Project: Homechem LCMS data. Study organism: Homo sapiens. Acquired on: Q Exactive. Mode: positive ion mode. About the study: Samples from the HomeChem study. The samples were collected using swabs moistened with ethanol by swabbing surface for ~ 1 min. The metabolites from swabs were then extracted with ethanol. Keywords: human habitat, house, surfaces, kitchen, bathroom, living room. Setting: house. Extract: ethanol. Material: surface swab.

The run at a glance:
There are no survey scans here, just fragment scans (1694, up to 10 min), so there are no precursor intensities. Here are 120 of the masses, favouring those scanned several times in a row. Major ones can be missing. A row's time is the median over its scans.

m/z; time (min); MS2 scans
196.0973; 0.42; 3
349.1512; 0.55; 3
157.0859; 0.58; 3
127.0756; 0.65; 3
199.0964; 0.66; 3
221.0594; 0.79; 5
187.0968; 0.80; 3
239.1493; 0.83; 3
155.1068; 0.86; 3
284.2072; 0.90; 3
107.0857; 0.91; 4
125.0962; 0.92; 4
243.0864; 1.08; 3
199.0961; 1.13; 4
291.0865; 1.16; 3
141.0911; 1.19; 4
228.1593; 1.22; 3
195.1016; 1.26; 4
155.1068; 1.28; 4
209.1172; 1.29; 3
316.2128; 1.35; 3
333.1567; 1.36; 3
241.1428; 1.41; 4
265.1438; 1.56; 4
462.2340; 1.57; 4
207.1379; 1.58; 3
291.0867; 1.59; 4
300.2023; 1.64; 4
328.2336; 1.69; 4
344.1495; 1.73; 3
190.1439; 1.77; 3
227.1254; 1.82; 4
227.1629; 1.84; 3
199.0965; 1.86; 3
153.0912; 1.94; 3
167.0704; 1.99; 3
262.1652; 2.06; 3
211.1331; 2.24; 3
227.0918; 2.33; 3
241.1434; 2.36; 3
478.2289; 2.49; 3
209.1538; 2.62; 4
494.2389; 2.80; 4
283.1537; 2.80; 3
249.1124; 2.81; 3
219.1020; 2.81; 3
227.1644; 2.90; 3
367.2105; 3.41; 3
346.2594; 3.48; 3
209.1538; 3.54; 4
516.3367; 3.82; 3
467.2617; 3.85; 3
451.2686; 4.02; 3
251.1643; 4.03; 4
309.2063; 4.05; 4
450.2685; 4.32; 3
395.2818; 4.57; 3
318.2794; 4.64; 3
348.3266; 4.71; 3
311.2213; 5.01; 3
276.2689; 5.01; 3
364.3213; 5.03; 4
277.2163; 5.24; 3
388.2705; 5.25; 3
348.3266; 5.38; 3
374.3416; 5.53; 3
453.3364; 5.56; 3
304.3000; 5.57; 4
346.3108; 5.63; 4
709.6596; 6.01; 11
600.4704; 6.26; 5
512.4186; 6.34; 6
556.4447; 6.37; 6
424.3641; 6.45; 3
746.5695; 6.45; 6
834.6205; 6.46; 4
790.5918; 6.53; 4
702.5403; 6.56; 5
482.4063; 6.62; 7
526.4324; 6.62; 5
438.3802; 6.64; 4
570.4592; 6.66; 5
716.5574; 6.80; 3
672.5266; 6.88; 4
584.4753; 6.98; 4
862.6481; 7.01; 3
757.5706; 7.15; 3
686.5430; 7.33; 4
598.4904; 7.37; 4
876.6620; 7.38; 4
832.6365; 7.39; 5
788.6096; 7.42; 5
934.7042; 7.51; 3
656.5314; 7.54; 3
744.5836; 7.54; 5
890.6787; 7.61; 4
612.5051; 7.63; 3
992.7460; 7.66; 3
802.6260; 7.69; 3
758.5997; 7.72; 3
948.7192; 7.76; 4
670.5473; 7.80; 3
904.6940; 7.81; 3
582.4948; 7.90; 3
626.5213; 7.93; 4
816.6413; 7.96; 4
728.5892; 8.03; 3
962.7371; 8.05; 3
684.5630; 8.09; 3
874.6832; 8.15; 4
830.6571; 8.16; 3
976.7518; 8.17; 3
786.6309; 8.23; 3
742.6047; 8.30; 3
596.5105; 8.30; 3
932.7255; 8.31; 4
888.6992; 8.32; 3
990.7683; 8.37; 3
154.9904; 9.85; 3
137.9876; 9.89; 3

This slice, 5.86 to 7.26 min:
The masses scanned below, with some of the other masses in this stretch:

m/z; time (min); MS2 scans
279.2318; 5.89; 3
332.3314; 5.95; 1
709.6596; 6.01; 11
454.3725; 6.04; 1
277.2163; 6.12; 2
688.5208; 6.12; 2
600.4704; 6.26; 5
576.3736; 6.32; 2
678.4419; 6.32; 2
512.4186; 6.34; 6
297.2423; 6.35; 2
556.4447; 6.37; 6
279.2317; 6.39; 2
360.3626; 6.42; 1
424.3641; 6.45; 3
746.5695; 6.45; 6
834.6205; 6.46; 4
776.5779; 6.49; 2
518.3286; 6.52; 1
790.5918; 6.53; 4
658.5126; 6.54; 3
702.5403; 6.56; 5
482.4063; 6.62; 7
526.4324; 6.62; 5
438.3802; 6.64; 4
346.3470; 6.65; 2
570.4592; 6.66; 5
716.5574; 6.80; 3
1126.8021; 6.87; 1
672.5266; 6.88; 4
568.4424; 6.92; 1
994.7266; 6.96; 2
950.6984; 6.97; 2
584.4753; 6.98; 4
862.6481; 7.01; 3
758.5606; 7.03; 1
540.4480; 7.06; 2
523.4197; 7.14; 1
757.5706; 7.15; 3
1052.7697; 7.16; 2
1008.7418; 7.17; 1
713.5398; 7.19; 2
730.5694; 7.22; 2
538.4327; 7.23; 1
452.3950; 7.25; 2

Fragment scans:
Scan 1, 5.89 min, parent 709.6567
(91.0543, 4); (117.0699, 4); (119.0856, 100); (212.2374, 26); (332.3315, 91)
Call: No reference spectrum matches. Formula candidates: C42H85N4O4+ 0.16. Small ions: 119.0856 C9H11+.

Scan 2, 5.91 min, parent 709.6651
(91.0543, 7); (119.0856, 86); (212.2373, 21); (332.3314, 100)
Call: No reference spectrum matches. Formula candidates: C44H89N2O2S+ 0.47. Small ions: 119.0856 C9H11+, 91.0543 C7H7+.

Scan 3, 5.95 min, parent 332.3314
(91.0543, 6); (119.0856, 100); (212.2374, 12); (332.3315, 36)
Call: Ion formula C23H42N+; adduct and structure open. Confidence 1.00. Class: Benzene and substituted derivatives.
Peak assignments:
- 91.0543 = C7H7+
- 119.0856 = C9H11+
- 212.2374 = C14H30N+ loss of C9H12
- 332.3315 = C23H42N+ (precursor)

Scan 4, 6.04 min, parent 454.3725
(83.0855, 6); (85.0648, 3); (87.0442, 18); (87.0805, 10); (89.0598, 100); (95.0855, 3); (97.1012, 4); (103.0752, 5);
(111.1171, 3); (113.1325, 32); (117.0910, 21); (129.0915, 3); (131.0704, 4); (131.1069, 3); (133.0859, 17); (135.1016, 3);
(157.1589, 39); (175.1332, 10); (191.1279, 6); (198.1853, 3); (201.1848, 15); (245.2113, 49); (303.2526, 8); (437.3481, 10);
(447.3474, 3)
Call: Likely formula C23H48O7 ([M+NH4]+, ion C23H52NO7+). Confidence 0.98.
Peak assignments:
- 83.0855 = C6H11+
- 87.0442 = C4H7O2+
- 87.0805 = C5H11O+
- 89.0598 = C4H9O2+
- 97.1012 = C7H13+
- 103.0752 = C5H11O2+
- 113.1325 = C8H17+
- 117.0910 = C6H13O2+
- 131.0704 = C6H11O3+
- 133.0859 = C6H13O3+
- 157.1589 = C10H21O+
- 175.1332 = C9H19O3+
- 191.1279 = C9H19O4+
- 201.1848 = C12H25O2+
- 245.2113 = C14H29O3+
- 437.3481 = C23H49O7+ loss of NH3

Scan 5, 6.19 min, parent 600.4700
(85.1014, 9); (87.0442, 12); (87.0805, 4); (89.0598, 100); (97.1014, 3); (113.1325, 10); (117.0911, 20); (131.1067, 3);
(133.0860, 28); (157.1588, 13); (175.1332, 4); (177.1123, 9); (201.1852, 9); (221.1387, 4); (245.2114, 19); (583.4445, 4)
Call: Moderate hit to Polidocanol, O(CCO)CCOCCOCCOCCOCCOCCOCCOCCOCCCCCCCCCCCC; C30H62O10 as [M+NH4]+. The formula is firmer than the structure. Chain isomers are possible.
Peak assignments:
- 85.1014 = C6H13+
- 87.0442 = C4H7O2+
- 89.0598 = C4H9O2+
- 97.1014 = C7H13+
- 113.1325 = C8H17+
- 117.0911 = C6H13O2+
- 133.0860 = C6H13O3+
- 177.1123 = C8H17O4+
- 221.1387 = C10H21O5+

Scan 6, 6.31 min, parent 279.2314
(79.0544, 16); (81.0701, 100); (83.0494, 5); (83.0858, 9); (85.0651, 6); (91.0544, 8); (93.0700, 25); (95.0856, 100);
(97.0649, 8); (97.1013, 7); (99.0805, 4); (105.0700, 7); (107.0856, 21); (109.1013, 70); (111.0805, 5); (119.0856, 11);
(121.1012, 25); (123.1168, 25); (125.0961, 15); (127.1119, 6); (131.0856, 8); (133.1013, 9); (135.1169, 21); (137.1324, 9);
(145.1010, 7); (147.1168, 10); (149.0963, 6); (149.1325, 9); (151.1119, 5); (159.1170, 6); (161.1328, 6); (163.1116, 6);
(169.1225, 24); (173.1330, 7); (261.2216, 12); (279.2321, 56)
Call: Ion formula C18H31O2+; adduct and structure open. Confidence 1.00.
Peak assignments:
- 79.0544 = C6H7+
- 81.0701 = C6H9+ loss of C12H22O2
- 83.0494 = C5H7O+ loss of C13H24O
- 83.0858 = C6H11+ loss of C12H20O2
- 85.0651 = C5H9O+ loss of C13H22O
- 91.0544 = C7H7+ loss of C11H24O2
- 93.0700 = C7H9+ loss of C11H22O2
- 95.0856 = C7H11+ loss of C11H20O2
- 97.0649 = C6H9O+ loss of C12H22O
- 97.1013 = C7H13+ loss of C11H18O2
- 99.0805 = C6H11O+ loss of C12H20O
- 105.0700 = C8H9+ loss of C10H22O2
- 107.0856 = C8H11+ loss of C10H20O2
- 109.1013 = C8H13+ loss of C10H18O2
- 111.0805 = C7H11O+ loss of C11H20O
- 119.0856 = C9H11+ loss of C9H20O2
- 121.1012 = C9H13+ loss of C9H18O2
- 123.1168 = C9H15+ loss of C9H16O2
- 125.0961 = C8H13O+ loss of C10H18O
- 127.1119 = C8H15O+ loss of C10H16O
- 131.0856 = C10H11+
- 133.1013 = C10H13+ loss of C8H18O2
- 135.1169 = C10H15+ loss of C8H16O2
- 137.1324 = C10H17+ loss of C8H14O2
- 145.1010 = C11H13+
- 147.1168 = C11H15+ loss of C7H16O2
- 149.0963 = C10H13O+ loss of C8H18O
- 149.1325 = C11H17+ loss of C7H14O2
- 151.1119 = C10H15O+ loss of C8H16O
- 161.1328 = C12H17+ loss of C6H14O2
- 163.1116 = C11H15O+ loss of C7H16O
- 169.1225 = C10H17O2+ loss of C8H14
- 261.2216 = C18H29O+ loss of H2O
- 279.2321 = C18H31O2+ (precursor)

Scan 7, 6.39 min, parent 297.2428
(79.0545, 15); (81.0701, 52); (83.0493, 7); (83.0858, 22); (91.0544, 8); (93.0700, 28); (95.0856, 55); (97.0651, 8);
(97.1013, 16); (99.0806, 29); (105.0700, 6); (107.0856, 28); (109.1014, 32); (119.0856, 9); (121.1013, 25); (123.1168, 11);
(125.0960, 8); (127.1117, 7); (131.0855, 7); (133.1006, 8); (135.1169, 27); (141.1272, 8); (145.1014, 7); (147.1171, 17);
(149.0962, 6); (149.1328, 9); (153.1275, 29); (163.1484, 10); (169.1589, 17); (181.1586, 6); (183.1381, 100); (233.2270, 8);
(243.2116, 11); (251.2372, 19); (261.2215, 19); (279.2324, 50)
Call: Ion formula C18H33O3+; adduct and structure open. Confidence 1.00.
Peak assignments:
- 79.0545 = C6H7+
- 81.0701 = C6H9+
- 83.0493 = C5H7O+
- 83.0858 = C6H11+
- 91.0544 = C7H7+
- 93.0700 = C7H9+
- 95.0856 = C7H11+
- 97.0651 = C6H9O+
- 97.1013 = C7H13+
- 99.0806 = C6H11O+ loss of C12H22O2
- 105.0700 = C8H9+
- 107.0856 = C8H11+ loss of C10H22O3
- 109.1014 = C8H13+ loss of C10H20O3
- 119.0856 = C9H11+
- 121.1013 = C9H13+ loss of C9H20O3
- 123.1168 = C9H15+ loss of C9H18O3
- 125.0960 = C8H13O+ loss of C10H20O2
- 127.1117 = C8H15O+ loss of C10H18O2
- 131.0855 = C10H11+
- 133.1006 = C10H13+
- 135.1169 = C10H15+ loss of C8H18O3
- 141.1272 = C9H17O+ loss of C9H16O2
- 145.1014 = C11H13+
- 147.1171 = C11H15+
- 149.0962 = C10H13O+
- 149.1328 = C11H17+ loss of C7H16O3
- 153.1275 = C10H17O+ loss of C8H16O2
- 163.1484 = C12H19+ loss of C6H14O3
- 169.1589 = C11H21O+ loss of C7H12O2
- 181.1586 = C12H21O+ loss of C6H12O2
- 183.1381 = C11H19O2+ loss of C7H14O
- 233.2270 = C17H29+ loss of CH2O2 + H2O
- 243.2116 = C18H27+ loss of 3 H2O
- 251.2372 = C17H31O+ loss of CH2O2
- 261.2215 = C18H29O+ loss of 2 H2O
- 279.2324 = C18H31O2+ loss of H2O

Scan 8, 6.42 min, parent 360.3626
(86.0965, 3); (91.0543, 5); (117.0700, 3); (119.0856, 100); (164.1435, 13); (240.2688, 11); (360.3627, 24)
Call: Tentatively (4-ethylphenyl)methyl-dimethyl-tetradecylazanium, CCCCCCCCCCCCCC[N+](C)(C)Cc1ccc(CC)cc1 or a related isomer (C25H46N, [M]+). Confidence 0.61.
Peak assignments:
- 91.0543 = C7H7+
- 119.0856 = C9H11+
- 164.1435 = C11H18N+ loss of C14H28
- 240.2688 = C16H34N+ loss of C9H12
- 360.3627 = C25H46N+ (precursor)

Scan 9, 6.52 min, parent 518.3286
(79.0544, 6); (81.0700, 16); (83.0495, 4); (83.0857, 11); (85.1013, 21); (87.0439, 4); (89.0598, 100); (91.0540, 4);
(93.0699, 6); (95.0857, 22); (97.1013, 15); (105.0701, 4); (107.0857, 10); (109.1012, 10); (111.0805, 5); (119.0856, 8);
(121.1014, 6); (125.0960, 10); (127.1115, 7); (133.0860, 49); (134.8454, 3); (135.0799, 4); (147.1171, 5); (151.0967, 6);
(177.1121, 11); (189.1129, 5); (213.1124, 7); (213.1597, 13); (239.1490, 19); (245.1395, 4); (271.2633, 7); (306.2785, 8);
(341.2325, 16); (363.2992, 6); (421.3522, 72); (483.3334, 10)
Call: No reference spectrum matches. No formula scored well. Small ions: 151.0967 C6H15O4+, 147.1171 C11H15+, 133.0860 C6H13O3+, 127.1115 C8H15O+, 125.0960 C8H13O+, 121.1014 C9H13+, 119.0856 C9H11+, 109.1012 C8H13+, 107.0857 C8H11+, 97.1013 C7H13+, 95.0857 C7H11+, 93.0699 C7H9+, 89.0598 C4H9O2+, 85.1013 C6H13+, 83.0857 C6H11+, 81.0700 C6H9+, 79.0544 C6H7+.

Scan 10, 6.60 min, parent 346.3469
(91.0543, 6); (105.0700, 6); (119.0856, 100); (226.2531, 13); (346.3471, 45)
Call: Ion formula C24H44N+; adduct and structure open. Confidence 1.00.
Peak assignments:
- 91.0543 = C7H7+
- 105.0700 = C8H9+
- 119.0856 = C9H11+
- 226.2531 = C15H32N+ loss of C9H12
- 346.3471 = C24H44N+ (precursor)

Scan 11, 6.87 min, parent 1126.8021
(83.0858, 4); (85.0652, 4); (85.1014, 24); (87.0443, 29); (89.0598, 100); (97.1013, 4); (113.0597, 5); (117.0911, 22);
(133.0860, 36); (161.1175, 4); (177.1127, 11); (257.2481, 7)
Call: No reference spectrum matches. No formula scored well. Small ions: 133.0860 C6H13O3+, 117.0911 C6H13O2+, 89.0598 C4H9O2+, 87.0443 C4H7O2+, 85.1014 C6H13+.

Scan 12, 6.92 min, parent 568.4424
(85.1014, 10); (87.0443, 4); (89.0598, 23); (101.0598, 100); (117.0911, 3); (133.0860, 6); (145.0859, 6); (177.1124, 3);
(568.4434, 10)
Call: Formula C29H58O9 ([M+NH4]+), rings plus double bonds: 1. No structure assigned.
Peak assignments:
- 85.1014 = C6H13+
- 87.0443 = C4H7O2+
- 89.0598 = C4H9O2+
- 101.0598 = C5H9O2+
- 133.0860 = C6H13O3+
- 145.0859 = C7H13O3+
- 568.4434 = C29H62NO9+ (precursor)

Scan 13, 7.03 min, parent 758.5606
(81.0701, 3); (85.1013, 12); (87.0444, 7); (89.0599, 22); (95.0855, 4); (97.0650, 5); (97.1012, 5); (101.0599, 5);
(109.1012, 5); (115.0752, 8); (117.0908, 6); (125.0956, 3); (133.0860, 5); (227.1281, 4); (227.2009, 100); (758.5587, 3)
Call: Likely formula C38H76O13 ([M+NH4]+, ion C38H80NO13+). Confidence 0.99.
Peak assignments:
- 85.1013 = C6H13+
- 87.0444 = C4H7O2+
- 89.0599 = C4H9O2+
- 97.0650 = C6H9O+
- 97.1012 = C7H13+
- 101.0599 = C5H9O2+
- 109.1012 = C8H13+
- 115.0752 = C6H11O2+
- 117.0908 = C6H13O2+
- 133.0860 = C6H13O3+
- 227.2009 = C14H27O2+
- 758.5587 = C38H80NO13+ (precursor)
Structure candidates for C38H76O13 [M+NH4]+, most likely first:
- CCCCCCCCCCCC(=O)OCCOCCOCCOCCOCCOCCOCCOCCOCCOCCOCCOCCCC, p=44%
- other, p=56%

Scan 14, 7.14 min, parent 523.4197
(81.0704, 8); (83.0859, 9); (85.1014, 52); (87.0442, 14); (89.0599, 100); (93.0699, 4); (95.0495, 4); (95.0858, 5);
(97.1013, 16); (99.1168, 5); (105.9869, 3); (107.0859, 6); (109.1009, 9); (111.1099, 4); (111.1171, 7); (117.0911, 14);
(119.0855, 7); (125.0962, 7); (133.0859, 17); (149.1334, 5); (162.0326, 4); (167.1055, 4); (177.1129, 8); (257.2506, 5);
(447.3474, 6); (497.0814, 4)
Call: Likely formula C28H58O8 ([M+H]+, ion C28H59O8+). Confidence 0.93.
Peak assignments:
- 81.0704 = C6H9+
- 83.0859 = C6H11+
- 85.1014 = C6H13+
- 87.0442 = C4H7O2+
- 95.0858 = C7H11+
- 97.1013 = C7H13+
- 99.1168 = C7H15+
- 107.0859 = C8H11+
- 109.1009 = C8H13+
- 111.1171 = C8H15+
- 117.0911 = C6H13O2+
- 119.0855 = C9H11+
- 125.0962 = C8H13O+
- 149.1334 = C11H17+
Structure candidates for C28H58O8 [M+H]+, most likely first:
- CCCCCCCCCCCCCCOCCOCCOCCOCCOCCOCCOCCO, p=47%
- other, p=53%

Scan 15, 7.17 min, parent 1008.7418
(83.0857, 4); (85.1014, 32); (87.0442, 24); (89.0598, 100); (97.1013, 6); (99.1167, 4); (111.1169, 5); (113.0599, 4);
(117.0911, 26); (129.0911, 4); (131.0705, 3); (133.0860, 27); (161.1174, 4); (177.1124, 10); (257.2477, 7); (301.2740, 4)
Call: Likely formula C50H102O18 ([M+NH4]+, ion C50H106NO18+). Confidence 0.91.
Peak assignments:
- 85.1014 = C6H13+
- 87.0442 = C4H7O2+
- 89.0598 = C4H9O2+
- 97.1013 = C7H13+
- 111.1169 = C8H15+
- 113.0599 = C6H9O2+
- 117.0911 = C6H13O2+
- 129.0911 = C7H13O2+
- 133.0860 = C6H13O3+
- 161.1174 = C8H17O3+
- 177.1124 = C8H17O4+
- 257.2477 = C16H33O2+
- 301.2740 = C18H37O3+
Structure candidates for C50H102O18 [M+NH4]+, most likely first:
- CCCCCCCCCCCCCCCCOCCOCCOCCOCCOCCOCCOCCOCCOCCOCCOCCOCCOCCOCCOCCOCCOCCO, p=53%
- other, p=47%

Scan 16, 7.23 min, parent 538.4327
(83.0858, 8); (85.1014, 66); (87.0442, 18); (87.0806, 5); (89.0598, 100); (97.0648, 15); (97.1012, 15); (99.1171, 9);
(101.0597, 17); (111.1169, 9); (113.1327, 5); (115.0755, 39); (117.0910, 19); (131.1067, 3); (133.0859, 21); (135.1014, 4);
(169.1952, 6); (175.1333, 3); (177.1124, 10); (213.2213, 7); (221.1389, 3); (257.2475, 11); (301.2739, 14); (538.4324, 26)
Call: Likely formula C28H56O8 ([M+NH4]+, ion C28H60NO8+). Confidence 0.93.
Peak assignments:
- 83.0858 = C6H11+
- 85.1014 = C6H13+
- 87.0442 = C4H7O2+
- 87.0806 = C5H11O+
- 97.0648 = C6H9O+
- 97.1012 = C7H13+
- 99.1171 = C7H15+
- 101.0597 = C5H9O2+
- 111.1169 = C8H15+
- 113.1327 = C8H17+
- 115.0755 = C6H11O2+
- 117.0910 = C6H13O2+
- 169.1952 = C12H25+
- 213.2213 = C14H29O+
- 257.2475 = C16H33O2+
- 301.2739 = C18H37O3+
- 538.4324 = C28H60NO8+ (precursor)

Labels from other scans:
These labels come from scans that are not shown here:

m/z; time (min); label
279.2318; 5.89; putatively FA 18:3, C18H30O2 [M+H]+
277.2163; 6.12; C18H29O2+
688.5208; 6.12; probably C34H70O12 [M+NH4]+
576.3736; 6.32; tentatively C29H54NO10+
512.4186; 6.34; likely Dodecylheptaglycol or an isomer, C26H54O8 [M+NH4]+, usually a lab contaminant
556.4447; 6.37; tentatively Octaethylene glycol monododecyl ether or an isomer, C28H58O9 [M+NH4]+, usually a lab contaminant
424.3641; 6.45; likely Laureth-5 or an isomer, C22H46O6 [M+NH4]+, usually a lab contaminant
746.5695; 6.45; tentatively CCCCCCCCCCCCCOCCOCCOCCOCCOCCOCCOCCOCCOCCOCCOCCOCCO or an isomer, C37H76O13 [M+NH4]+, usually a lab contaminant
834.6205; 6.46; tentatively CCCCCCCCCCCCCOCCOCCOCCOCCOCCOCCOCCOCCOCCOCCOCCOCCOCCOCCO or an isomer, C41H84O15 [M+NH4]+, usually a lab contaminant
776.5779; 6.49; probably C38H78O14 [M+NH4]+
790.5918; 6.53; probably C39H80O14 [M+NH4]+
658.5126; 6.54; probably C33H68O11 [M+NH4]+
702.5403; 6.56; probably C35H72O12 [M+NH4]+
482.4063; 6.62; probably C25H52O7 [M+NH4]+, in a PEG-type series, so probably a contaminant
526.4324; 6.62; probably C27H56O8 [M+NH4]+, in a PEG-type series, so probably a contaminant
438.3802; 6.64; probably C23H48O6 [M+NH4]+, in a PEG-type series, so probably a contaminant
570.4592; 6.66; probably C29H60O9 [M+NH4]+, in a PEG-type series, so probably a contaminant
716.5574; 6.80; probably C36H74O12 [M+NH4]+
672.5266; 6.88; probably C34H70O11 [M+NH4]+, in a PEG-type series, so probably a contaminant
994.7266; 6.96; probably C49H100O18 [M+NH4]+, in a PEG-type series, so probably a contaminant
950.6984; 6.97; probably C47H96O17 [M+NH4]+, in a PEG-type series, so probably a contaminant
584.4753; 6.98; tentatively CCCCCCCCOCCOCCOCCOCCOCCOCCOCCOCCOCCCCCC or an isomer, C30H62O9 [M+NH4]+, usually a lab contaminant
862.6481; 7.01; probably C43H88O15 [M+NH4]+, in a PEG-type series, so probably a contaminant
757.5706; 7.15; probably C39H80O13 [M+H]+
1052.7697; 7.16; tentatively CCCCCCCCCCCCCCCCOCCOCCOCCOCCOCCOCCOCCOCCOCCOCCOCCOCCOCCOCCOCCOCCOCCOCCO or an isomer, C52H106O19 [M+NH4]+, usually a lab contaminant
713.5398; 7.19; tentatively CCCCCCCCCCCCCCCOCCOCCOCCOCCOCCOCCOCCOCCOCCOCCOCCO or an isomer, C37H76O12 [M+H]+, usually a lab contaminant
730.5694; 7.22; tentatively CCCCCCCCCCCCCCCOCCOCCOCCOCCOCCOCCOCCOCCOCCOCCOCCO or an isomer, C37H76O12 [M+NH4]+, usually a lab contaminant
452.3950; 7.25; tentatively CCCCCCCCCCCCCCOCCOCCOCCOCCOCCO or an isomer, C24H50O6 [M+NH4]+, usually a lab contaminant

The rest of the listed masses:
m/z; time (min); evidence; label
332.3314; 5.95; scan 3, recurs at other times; C23H42N+ (perhaps background, or a peak's tail)
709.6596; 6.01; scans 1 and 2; unassigned
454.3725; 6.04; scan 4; probably C23H48O7 [M+NH4]+
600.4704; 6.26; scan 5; tentatively Polidocanol or an isomer, C30H62O10 [M+NH4]+, usually a lab contaminant
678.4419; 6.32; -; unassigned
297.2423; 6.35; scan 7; C18H33O3+
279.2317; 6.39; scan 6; C18H31O2+
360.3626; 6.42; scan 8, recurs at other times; tentatively (4-ethylphenyl)methyl-dimethyl-tetradecylazanium or an isomer, C25H46N [M]+, usually a lab contaminant (perhaps background, or a peak's tail)
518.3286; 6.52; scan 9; unassigned
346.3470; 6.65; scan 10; C24H44N+
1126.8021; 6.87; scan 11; unassigned
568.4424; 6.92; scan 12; probably C29H58O9 [M+NH4]+
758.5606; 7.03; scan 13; probably C38H76O13 [M+NH4]+
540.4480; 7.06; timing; probably [M+NH4]+ of the molecule that gives 523.4197 (C28H58O8)
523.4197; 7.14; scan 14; probably C28H58O8 [M+H]+
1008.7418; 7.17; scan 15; probably C50H102O18 [M+NH4]+, in a PEG-type series, so probably a contaminant
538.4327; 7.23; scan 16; probably C28H56O8 [M+NH4]+

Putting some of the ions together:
- At 7.14 min, 2 masses probably come from one molecule, C28H58O8: 523.4197 [M+H]+ and 540.4480 [M+NH4]+.